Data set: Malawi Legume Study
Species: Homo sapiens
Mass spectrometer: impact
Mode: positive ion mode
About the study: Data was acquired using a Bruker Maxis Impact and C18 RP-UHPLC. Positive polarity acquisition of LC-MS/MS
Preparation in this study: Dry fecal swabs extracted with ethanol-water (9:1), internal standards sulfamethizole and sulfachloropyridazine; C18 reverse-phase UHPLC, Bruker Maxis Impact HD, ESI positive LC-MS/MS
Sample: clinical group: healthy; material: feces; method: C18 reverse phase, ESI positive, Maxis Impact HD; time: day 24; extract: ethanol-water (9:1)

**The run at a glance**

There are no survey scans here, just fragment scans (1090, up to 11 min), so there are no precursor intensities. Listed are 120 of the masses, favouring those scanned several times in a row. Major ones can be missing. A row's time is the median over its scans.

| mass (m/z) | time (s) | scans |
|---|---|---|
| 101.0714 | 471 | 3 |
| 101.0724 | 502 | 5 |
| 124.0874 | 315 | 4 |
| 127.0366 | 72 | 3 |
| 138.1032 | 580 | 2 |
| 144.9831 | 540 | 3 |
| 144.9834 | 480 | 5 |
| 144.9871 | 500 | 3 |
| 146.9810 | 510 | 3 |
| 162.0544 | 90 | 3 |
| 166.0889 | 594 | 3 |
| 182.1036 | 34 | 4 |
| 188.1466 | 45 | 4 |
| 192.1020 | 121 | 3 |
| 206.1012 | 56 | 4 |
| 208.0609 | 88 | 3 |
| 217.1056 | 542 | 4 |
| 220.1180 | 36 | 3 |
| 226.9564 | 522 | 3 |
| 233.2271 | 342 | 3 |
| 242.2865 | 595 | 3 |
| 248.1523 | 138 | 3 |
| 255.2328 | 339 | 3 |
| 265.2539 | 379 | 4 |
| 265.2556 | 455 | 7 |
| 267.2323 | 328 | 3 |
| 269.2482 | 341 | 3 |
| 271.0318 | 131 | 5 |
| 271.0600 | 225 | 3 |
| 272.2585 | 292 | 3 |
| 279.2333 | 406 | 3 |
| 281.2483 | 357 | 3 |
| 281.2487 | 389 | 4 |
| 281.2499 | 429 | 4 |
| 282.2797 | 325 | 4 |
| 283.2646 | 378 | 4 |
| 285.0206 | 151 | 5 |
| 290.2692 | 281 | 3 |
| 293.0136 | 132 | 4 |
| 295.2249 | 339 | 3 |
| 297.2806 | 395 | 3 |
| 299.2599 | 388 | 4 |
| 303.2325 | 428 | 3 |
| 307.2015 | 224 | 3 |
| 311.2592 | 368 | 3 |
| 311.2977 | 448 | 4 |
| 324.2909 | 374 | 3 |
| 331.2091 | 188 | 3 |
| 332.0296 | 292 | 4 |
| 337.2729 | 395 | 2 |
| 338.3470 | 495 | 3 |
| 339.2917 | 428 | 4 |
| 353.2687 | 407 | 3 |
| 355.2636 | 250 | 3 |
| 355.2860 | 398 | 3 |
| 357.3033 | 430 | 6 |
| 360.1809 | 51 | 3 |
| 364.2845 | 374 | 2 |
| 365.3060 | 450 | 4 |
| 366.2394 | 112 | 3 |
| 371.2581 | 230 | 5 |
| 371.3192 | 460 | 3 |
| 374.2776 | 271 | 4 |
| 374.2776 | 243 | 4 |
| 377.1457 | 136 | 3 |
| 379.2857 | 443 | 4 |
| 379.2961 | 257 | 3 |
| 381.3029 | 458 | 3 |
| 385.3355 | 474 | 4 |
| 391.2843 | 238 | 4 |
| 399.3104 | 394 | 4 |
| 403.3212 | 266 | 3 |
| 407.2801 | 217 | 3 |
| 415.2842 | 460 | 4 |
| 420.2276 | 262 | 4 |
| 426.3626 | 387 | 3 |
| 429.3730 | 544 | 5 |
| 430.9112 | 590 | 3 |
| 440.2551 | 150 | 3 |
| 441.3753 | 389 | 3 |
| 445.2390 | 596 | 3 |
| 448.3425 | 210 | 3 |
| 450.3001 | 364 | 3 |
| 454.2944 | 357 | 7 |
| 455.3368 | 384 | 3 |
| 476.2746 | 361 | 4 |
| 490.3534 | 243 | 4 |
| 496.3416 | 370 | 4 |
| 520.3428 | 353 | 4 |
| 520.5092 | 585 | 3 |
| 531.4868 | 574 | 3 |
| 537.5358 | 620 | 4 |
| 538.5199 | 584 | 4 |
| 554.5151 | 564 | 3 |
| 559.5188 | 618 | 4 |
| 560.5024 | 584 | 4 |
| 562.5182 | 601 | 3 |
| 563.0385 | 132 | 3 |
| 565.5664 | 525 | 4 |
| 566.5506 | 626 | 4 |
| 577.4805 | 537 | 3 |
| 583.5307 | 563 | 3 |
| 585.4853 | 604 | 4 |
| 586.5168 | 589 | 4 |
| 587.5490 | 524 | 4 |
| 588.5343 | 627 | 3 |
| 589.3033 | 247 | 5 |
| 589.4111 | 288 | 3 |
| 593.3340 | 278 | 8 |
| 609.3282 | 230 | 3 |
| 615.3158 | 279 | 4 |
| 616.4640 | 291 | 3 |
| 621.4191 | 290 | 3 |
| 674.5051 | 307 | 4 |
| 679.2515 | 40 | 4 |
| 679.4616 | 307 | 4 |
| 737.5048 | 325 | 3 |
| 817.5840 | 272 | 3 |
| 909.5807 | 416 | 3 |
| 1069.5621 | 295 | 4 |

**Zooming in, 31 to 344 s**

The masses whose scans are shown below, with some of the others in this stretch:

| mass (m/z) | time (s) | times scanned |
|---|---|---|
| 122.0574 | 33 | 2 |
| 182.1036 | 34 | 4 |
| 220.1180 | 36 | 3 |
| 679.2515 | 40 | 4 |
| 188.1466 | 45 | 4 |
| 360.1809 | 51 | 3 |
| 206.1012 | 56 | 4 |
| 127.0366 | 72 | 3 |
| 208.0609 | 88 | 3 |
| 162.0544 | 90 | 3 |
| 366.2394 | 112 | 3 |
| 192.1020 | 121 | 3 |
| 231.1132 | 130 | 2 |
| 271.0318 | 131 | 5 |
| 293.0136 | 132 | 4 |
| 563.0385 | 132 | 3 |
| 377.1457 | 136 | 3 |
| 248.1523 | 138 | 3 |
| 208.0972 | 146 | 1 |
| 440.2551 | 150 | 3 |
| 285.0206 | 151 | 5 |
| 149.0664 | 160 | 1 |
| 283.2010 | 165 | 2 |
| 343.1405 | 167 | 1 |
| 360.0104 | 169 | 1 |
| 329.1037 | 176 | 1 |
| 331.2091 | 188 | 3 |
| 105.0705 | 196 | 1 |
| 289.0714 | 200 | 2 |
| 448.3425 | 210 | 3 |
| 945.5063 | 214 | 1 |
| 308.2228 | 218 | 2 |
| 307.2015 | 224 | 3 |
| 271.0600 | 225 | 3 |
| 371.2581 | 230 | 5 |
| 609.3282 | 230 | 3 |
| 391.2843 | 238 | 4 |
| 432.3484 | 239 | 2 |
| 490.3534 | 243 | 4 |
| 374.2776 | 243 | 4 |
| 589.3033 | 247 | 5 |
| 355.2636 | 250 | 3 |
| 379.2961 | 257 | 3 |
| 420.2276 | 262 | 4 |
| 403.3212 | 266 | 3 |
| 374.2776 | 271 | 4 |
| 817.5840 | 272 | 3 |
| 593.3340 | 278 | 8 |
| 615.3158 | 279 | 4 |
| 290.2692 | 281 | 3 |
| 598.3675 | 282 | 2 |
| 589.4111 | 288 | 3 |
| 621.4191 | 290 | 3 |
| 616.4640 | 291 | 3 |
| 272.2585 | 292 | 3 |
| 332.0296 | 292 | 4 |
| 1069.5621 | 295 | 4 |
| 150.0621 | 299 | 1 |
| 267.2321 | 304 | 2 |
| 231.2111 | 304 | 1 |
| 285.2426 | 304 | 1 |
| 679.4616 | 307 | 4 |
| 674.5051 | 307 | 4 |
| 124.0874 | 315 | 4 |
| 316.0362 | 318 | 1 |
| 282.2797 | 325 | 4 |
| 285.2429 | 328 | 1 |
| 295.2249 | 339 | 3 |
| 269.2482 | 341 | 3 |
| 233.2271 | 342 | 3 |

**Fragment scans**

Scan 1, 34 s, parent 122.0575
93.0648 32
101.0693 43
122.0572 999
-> Tentative composition C5H9NNaO+. This ion alone may not settle the call.

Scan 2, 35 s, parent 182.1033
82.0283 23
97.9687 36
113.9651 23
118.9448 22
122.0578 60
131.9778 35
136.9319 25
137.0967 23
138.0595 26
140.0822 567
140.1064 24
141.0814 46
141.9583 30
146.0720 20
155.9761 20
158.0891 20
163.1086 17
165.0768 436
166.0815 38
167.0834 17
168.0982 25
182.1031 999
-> Likely formula C7H11N5O ([M+H]+, ion C7H12N5O+). (p = 0.98).
Peak assignments:
182.1031 C7H12N5O+ precursor
165.0768 C7H9N4O+ loss of NH3
140.0822 C6H10N3O+ loss of CH2N2
82.0283 C4H4NO+
Chance of each structure for C7H11N5O [M+H]+:
6-Methyltetrahydropterin, CC1CNc2[nH]c(N)nc(=O)c2N1 (32%)
Cc1cnc(N=C(N)N)c(=O)n1C (in silico) (8%)
not listed (60%)

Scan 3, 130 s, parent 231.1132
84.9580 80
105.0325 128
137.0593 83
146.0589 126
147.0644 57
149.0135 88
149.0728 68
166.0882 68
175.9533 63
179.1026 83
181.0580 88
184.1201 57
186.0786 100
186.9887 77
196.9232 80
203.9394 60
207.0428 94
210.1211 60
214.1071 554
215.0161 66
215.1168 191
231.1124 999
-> Likely formula C13H14N2O2 ([M+H]+, ion C13H15N2O2+).

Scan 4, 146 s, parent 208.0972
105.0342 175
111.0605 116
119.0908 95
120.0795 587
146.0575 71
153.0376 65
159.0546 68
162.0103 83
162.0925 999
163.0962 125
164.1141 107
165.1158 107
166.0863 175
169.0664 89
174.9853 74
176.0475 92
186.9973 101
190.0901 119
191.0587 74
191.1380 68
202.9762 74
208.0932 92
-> Likely formula C11H13NO3 ([M+H]+, ion C11H14NO3+). (p = 0.94).
Peak assignments:
166.0863 C9H12NO2+ loss of C2H2O
162.0925 C10H12NO+ loss of CH2O2
105.0342 C7H5O+
Chance of each structure for C11H13NO3 [M+H]+:
N-acetylphenylalanine, CC(=O)NC(Cc1ccccc1)C(=O)O (11%)
not listed (89%)

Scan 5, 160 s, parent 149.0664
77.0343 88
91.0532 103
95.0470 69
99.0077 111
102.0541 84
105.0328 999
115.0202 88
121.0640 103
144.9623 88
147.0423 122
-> Low-mass fragments fit 102.0541 C4H8NO2+. No confident formula. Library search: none.

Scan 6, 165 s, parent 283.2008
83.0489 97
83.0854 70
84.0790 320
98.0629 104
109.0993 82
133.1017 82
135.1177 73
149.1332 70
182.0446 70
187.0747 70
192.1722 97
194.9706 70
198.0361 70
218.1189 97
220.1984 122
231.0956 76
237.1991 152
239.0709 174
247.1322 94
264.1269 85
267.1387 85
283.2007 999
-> Low-mass fragments fit 149.1332 C11H17+, 135.1177 C10H15+, 133.1017 C10H13+, 83.0854 C6H11+. No confident formula. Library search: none.

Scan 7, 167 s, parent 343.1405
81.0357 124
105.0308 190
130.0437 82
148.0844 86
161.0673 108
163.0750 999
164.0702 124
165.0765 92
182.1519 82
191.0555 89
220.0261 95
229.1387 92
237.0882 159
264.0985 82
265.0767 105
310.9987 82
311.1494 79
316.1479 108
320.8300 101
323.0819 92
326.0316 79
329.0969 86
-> Tentative composition C17H19N4O4+. (p = 0.53).
Peak assignments:
264.0985 C12H14N3O4+ loss of C5H5N
237.0882 C11H13N2O4+
191.0555 C8H7N4O2+
165.0765 C7H9N4O+
164.0702 C9H10NO2+
163.0750 C10H11O2+
161.0673 C4H9N4O3+

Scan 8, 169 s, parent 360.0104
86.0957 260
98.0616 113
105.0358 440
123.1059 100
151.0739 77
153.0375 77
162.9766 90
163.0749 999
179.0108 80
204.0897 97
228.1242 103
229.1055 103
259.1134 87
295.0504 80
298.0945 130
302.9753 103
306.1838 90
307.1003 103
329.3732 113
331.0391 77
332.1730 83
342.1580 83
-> Low-mass fragments fit 86.0957 C5H12N+. Often a marker: 86.0957 (leucine or isoleucine immonium); isomers are possible. No confident formula. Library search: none.

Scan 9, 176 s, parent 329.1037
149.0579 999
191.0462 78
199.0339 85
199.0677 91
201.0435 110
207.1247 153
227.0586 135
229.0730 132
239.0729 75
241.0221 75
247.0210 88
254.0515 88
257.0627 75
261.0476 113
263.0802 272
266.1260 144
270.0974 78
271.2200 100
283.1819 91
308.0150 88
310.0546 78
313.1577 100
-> No confident formula. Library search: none.

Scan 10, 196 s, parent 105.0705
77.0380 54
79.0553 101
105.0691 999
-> Ion formula C8H9+; adduct and structure open. (p = 1.00).
Peak assignments:
105.0691 C8H9+ precursor
79.0553 C6H7+ loss of C2H2
77.0380 C6H5+ loss of C2H4
Chance of each structure for C8H10O [M+H-H2O]+:
1-Phenylethanol, CC(O)c1ccccc1 (14%)
3-methylbenzyl alcohol, Cc1cccc(CO)c1 (6%)
4-Methylbenzyl alcohol, Cc1ccc(CO)cc1 (4%)
not listed (76%)

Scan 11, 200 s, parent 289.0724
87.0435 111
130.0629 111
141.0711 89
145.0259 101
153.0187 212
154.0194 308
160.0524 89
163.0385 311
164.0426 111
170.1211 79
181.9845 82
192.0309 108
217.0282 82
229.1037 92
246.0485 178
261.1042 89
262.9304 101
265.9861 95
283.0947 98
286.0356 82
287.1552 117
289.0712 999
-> Tentative composition C15H13O6+.

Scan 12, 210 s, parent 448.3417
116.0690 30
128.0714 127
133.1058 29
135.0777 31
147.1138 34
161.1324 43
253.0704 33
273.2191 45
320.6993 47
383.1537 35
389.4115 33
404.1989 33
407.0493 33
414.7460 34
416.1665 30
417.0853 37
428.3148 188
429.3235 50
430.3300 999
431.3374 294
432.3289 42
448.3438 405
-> Ion formula C27H46NO4+; adduct and structure open. (p = 1.00). Class: Steroids and steroid derivatives.
Peak assignments:
448.3438 C27H46NO4+ precursor
430.3300 C27H44NO3+ loss of H2O
161.1324 C12H17+
128.0714 C6H10NO2+

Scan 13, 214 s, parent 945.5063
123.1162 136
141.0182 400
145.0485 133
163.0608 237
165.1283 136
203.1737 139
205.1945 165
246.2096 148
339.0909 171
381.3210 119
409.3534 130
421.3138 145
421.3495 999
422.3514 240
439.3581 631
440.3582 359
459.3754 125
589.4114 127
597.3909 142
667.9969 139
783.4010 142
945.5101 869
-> Likely formula C47H76O19 ([M+H]+, ion C47H77O19+). (p = 0.97).
Peak assignments:
945.5101 C47H77O19+ precursor
783.4010 C36H63O18+
589.4114 C35H57O7+
439.3581 C30H47O2+
421.3138 C22H45O7+
339.0909 C12H19O11+
205.1945 C15H25+
165.1283 C11H17O+
163.0608 C6H11O5+
145.0485 C6H9O4+
141.0182 C6H5O4+
123.1162 C9H15+
Chance of each structure for C47H76O19 [M+H]+:
Kudzusaponin SA2, CC1(C)CC2C3=CCC4C5(C)CCC(OC6OC(C(=O)O)C(O)C(O)C6OC6OC(CO)C(O)C(O)C6O)C(C)(CO)C5CCC4(C)C3(C)CCC2(C)C(OC2OCC(O)C(O)C2O)C1O (45%)
CC1(C)CC2C3=CCC4C5(C)CCC(OC6OC(C(=O)O)C(O)C(O)C6OC6OC(CO)C(O)C(O)C6O)C(C)(CO)C5CCC4(C)C3(C)CCC2(C)C(O)C1OC1OCC(O)C(O)C1O (25%)
CC1(C)CC2C3=CCC4C5(C)CCC(OC6OC(C(=O)O)C(O)C(O)C6O)C(C)(CO)C5CCC4(C)C3(C)CCC2(C)C(OC2OCC(O)C(OC3OC(CO)C(O)C(O)C3O)C2O)C1O (7%)
not listed (23%)

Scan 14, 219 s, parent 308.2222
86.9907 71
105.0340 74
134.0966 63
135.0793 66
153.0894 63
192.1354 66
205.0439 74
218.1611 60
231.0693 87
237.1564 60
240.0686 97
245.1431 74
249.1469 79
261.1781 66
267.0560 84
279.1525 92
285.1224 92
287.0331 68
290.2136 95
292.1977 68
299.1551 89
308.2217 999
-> Tentative composition C18H30NO3+.

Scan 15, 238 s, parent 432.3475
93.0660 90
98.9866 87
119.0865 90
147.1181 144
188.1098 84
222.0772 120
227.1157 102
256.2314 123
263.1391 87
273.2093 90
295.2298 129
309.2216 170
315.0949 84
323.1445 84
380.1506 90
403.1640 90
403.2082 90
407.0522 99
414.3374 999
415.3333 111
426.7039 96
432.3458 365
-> Ion formula C27H46NO3+; adduct and structure open. (p = 0.95).
Peak assignments:
432.3458 C27H46NO3+ precursor
414.3374 C27H44NO2+ loss of H2O
147.1181 C11H15+
119.0865 C9H11+

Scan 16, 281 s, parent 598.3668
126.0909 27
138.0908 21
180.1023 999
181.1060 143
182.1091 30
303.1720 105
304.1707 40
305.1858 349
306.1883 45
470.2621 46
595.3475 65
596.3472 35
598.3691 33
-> [M+H]+ of C33H48N4O6; best candidate, uncertain: Stercobilinogen, CCC1C(=O)NC(Cc2[nH]c(Cc3[nH]c(CC4NC(=O)C(C)C4CC)c(C)c3CCC(=O)O)c(CCC(=O)O)c2C)C1C. (p = 0.59) Class: Tetrapyrroles and derivatives. What was isolated is the M+1 isotope of that ion.

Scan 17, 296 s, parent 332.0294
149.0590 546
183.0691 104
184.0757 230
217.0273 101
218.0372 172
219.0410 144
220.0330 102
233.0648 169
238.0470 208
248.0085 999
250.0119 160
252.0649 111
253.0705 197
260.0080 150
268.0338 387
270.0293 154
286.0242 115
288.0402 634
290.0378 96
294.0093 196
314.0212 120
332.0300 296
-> Likely formula C14H9ClF3NO3 ([M+H]+, ion C14H10ClF3NO3+). (p = 0.97).
Peak assignments:
332.0300 C14H10ClF3NO3+ precursor
314.0212 C14H8ClF3NO2+ loss of H2O
288.0402 C13H10ClF3NO+ loss of CO2
286.0242 C13H8ClF3NO+ loss of CH2O2
270.0293 C13H8ClF3N+ loss of CH2O3
252.0649 C13H9F3NO+ loss of CHClO2
238.0470 C12H7F3NO+ loss of C2H3ClO2
219.0410 C13H6F3+
217.0273 C13H4F3+
184.0757 C12H10NO+
149.0590 C9H9O2+
Chance of each structure for C14H9ClF3NO3 [M+H]+:
8-hydroxyefavirenz, O=C1Nc2c(O)cc(Cl)cc2C(C#CC2CC2)(C(F)(F)F)O1 (21%)
O=C1Nc2cc(O)c(Cl)cc2C(C#CC2CC2)(C(F)(F)F)O1 (9%)
not listed (70%)

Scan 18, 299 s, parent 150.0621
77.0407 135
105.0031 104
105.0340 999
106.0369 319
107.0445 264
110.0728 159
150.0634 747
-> Tentative composition C9H9O2+. What was isolated is the M+1 isotope of that ion. (p = 0.87)

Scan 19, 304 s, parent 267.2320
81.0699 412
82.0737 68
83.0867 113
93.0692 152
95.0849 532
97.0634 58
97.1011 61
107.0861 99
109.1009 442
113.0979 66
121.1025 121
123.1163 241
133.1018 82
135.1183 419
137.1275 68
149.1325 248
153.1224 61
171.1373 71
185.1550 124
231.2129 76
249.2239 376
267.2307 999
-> Ion formula C17H31O2+; adduct and structure open. (p = 0.99).
Peak assignments:
267.2307 C17H31O2+ precursor
185.1550 C11H21O2+ loss of C6H10
171.1373 C10H19O2+ loss of C7H12
149.1325 C11H17+
133.1018 C10H13+
123.1163 C9H15+
121.1025 C9H13+
109.1009 C8H13+
107.0861 C8H11+
97.1011 C7H13+
95.0849 C7H11+
93.0692 C7H9+
83.0867 C6H11+
81.0699 C6H9+

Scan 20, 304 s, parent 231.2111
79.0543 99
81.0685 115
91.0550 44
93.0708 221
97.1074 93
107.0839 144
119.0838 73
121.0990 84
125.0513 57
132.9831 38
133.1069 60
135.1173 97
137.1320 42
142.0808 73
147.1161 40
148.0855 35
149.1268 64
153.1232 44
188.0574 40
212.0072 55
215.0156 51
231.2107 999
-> Tentative composition C17H27+.

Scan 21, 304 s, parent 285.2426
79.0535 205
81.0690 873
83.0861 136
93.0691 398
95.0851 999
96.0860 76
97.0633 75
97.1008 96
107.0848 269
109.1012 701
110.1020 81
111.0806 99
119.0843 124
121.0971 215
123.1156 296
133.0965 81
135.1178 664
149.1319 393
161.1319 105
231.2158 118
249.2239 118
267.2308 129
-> Ion formula C17H33O3+; adduct and structure open. (p = 0.99).
Peak assignments:
267.2308 C17H31O2+ loss of H2O
149.1319 C11H17+
135.1178 C10H15+
119.0843 C9H11+
111.0806 C7H11O+
109.1012 C8H13+
107.0848 C8H11+
97.1008 C7H13+
95.0851 C7H11+
93.0691 C7H9+
83.0861 C6H11+
81.0690 C6H9+
79.0535 C6H7+

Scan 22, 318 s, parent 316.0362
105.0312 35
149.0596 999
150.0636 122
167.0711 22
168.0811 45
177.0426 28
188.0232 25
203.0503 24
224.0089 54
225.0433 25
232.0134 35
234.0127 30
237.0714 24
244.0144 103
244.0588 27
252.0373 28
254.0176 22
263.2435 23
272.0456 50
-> Likely Efavirenz, O=C1Nc2ccc(Cl)cc2C(C#CC2CC2)(C(F)(F)F)O1 or a close isomer (C14H9ClF3NO2, [M+H]+). A better scan would help confirm this. (p = 0.79).
Peak assignments:
272.0456 C13H10ClF3N+ loss of CO2
244.0144 C11H6ClF3N+ loss of C3H4O2
168.0811 C12H10N+
149.0596 C9H9O2+
Chance of each structure for C14H9ClF3NO2 [M+H]+:
Efavirenz, O=C1Nc2ccc(Cl)cc2C(C#CC2CC2)(C(F)(F)F)O1 (10%)
C#CC1(C2(C(F)(F)F)OC(=O)Nc3ccc(Cl)cc32)CC1 (3%)
not listed (87%)

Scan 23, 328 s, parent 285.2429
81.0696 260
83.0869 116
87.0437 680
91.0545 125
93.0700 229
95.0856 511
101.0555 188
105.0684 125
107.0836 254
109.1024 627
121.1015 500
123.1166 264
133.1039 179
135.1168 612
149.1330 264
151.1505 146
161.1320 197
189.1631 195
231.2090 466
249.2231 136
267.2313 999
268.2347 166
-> Ion formula C17H33O3+; adduct and structure open. (p = 1.00).
Peak assignments:
267.2313 C17H31O2+ loss of H2O
249.2231 C17H29O+ loss of 2 H2O
231.2090 C17H27+ loss of 3 H2O
189.1631 C14H21+
149.1330 C11H17+
135.1168 C10H15+
123.1166 C9H15+
121.1015 C9H13+
109.1024 C8H13+
95.0856 C7H11+
93.0700 C7H9+
91.0545 C7H7+
87.0437 C4H7O2+
83.0869 C6H11+
81.0696 C6H9+

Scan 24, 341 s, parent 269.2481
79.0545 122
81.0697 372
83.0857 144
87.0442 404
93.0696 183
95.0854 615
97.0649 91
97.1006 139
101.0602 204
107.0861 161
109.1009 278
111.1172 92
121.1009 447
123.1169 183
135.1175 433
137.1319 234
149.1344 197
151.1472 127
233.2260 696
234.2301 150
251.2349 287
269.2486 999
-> Ion formula C17H33O2+; adduct and structure open. (p = 1.00).
Peak assignments:
269.2486 C17H33O2+ precursor
233.2260 C17H29+ loss of 2 H2O
151.1472 C11H19+
137.1319 C10H17+
135.1175 C10H15+
123.1169 C9H15+
121.1009 C9H13+
111.1172 C8H15+
109.1009 C8H13+
107.0861 C8H11+
101.0602 C5H9O2+
97.1006 C7H13+
97.0649 C6H9O+
95.0854 C7H11+
93.0696 C7H9+
87.0442 C4H7O2+
83.0857 C6H11+
81.0697 C6H9+
79.0545 C6H7+

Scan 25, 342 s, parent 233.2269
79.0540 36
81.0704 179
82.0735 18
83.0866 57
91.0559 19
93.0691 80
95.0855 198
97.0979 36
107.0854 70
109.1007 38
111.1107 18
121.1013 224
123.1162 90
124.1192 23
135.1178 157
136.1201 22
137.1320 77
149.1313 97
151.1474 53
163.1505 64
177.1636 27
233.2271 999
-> Ion formula C17H29+; adduct and structure open. (p = 1.00).
Peak assignments:
233.2271 C17H29+ precursor
177.1636 C13H21+ loss of C4H8
151.1474 C11H19+ loss of C6H10
149.1313 C11H17+ loss of C6H12
137.1320 C10H17+ loss of C7H12
135.1178 C10H15+ loss of C7H14
123.1162 C9H15+
121.1013 C9H13+
109.1007 C8H13+
107.0854 C8H11+
95.0855 C7H11+
93.0691 C7H9+
83.0866 C6H11+
81.0704 C6H9+
79.0540 C6H7+
Chance of each structure for C17H30O [M+H-H2O]+:
heptadeca-7,9,12-trien-6-ol, CCCCC=CCC=CC=CC(O)CCCCC (7%)
C=CCCCCCC(O)C=CC=CCCCCC (in silico) (4%)
not listed (89%)

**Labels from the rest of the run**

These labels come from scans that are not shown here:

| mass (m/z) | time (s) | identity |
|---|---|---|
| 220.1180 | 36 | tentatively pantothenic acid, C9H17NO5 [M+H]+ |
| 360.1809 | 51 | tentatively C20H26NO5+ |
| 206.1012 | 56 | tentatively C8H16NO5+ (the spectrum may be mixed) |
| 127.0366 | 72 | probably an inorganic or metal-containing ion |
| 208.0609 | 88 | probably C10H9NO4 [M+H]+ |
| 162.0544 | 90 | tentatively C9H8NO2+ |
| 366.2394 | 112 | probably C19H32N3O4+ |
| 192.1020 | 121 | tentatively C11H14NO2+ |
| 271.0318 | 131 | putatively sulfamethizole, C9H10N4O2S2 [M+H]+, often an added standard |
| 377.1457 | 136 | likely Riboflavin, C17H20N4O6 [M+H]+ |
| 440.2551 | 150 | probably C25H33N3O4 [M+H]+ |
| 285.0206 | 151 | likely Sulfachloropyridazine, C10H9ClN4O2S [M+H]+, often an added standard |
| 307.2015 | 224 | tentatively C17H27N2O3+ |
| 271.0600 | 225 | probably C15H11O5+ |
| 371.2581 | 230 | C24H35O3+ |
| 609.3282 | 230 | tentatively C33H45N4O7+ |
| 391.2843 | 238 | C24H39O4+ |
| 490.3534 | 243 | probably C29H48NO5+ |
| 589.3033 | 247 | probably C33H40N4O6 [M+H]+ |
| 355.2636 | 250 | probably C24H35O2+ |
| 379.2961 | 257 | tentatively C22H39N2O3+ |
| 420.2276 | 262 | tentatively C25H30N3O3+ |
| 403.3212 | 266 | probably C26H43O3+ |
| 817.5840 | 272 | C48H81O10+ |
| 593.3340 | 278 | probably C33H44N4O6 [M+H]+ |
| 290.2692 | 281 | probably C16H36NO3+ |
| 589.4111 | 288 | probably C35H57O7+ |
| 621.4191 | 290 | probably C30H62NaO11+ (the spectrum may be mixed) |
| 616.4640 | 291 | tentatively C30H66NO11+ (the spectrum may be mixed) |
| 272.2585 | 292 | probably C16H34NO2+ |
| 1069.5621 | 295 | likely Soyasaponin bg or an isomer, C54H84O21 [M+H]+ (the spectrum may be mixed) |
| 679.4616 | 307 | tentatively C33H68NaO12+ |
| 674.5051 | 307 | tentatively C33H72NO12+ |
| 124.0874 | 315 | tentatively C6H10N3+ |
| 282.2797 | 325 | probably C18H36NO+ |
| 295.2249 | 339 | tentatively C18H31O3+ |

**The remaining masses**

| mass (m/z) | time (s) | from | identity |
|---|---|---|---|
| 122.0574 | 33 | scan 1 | tentatively C5H9NNaO+ |
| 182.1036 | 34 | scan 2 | probably C7H11N5O [M+H]+ |
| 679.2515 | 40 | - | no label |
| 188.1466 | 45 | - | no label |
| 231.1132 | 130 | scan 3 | probably C13H14N2O2 [M+H]+ |
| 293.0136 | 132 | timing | probably [M+Na]+ of the molecule that gives 271.0318 (putatively sulfamethizole), often an added standard |
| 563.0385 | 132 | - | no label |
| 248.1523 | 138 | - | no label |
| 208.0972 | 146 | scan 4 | probably C11H13NO3 [M+H]+ |
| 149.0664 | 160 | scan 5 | no label |
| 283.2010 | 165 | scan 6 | no label |
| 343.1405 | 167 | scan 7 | tentatively C17H19N4O4+ |
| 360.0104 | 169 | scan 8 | no label |
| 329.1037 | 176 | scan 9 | no label |
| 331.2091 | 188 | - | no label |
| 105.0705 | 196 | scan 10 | C8H9+ |
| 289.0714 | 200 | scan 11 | tentatively C15H13O6+ |
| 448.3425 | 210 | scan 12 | C27H46NO4+ |
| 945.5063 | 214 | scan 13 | probably C47H76O19 [M+H]+ |
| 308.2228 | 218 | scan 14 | tentatively C18H30NO3+ |
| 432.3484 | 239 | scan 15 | C27H46NO3+ |
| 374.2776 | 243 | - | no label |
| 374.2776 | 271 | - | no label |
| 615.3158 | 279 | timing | probably [M+Na]+ of the molecule that gives 593.3340 (C33H44N4O6) |
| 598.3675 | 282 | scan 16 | perhaps an isotope peak of C33H49N4O6+ |
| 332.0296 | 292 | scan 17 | probably C14H9ClF3NO3 [M+H]+ |
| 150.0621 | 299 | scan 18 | perhaps an isotope peak of C9H9O2+ |
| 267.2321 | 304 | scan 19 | C17H31O2+ |
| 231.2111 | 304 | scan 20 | tentatively C17H27+ |
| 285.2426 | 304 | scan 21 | C17H33O3+ |
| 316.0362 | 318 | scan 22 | likely Efavirenz or an isomer, C14H9ClF3NO2 [M+H]+ |
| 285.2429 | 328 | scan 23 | C17H33O3+ |
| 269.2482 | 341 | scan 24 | C17H33O2+ |
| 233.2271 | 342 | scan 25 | C17H29+ |

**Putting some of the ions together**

- At 131 s, 2 masses probably come from one molecule, putatively sulfamethizole (C9H10N4O2S2), often an added standard: 271.0318 [M+H]+ and 293.0136 [M+Na]+.
- At 278 s, 2 masses probably come from one molecule, C33H44N4O6: 593.3340 [M+H]+ and 615.3158 [M+Na]+.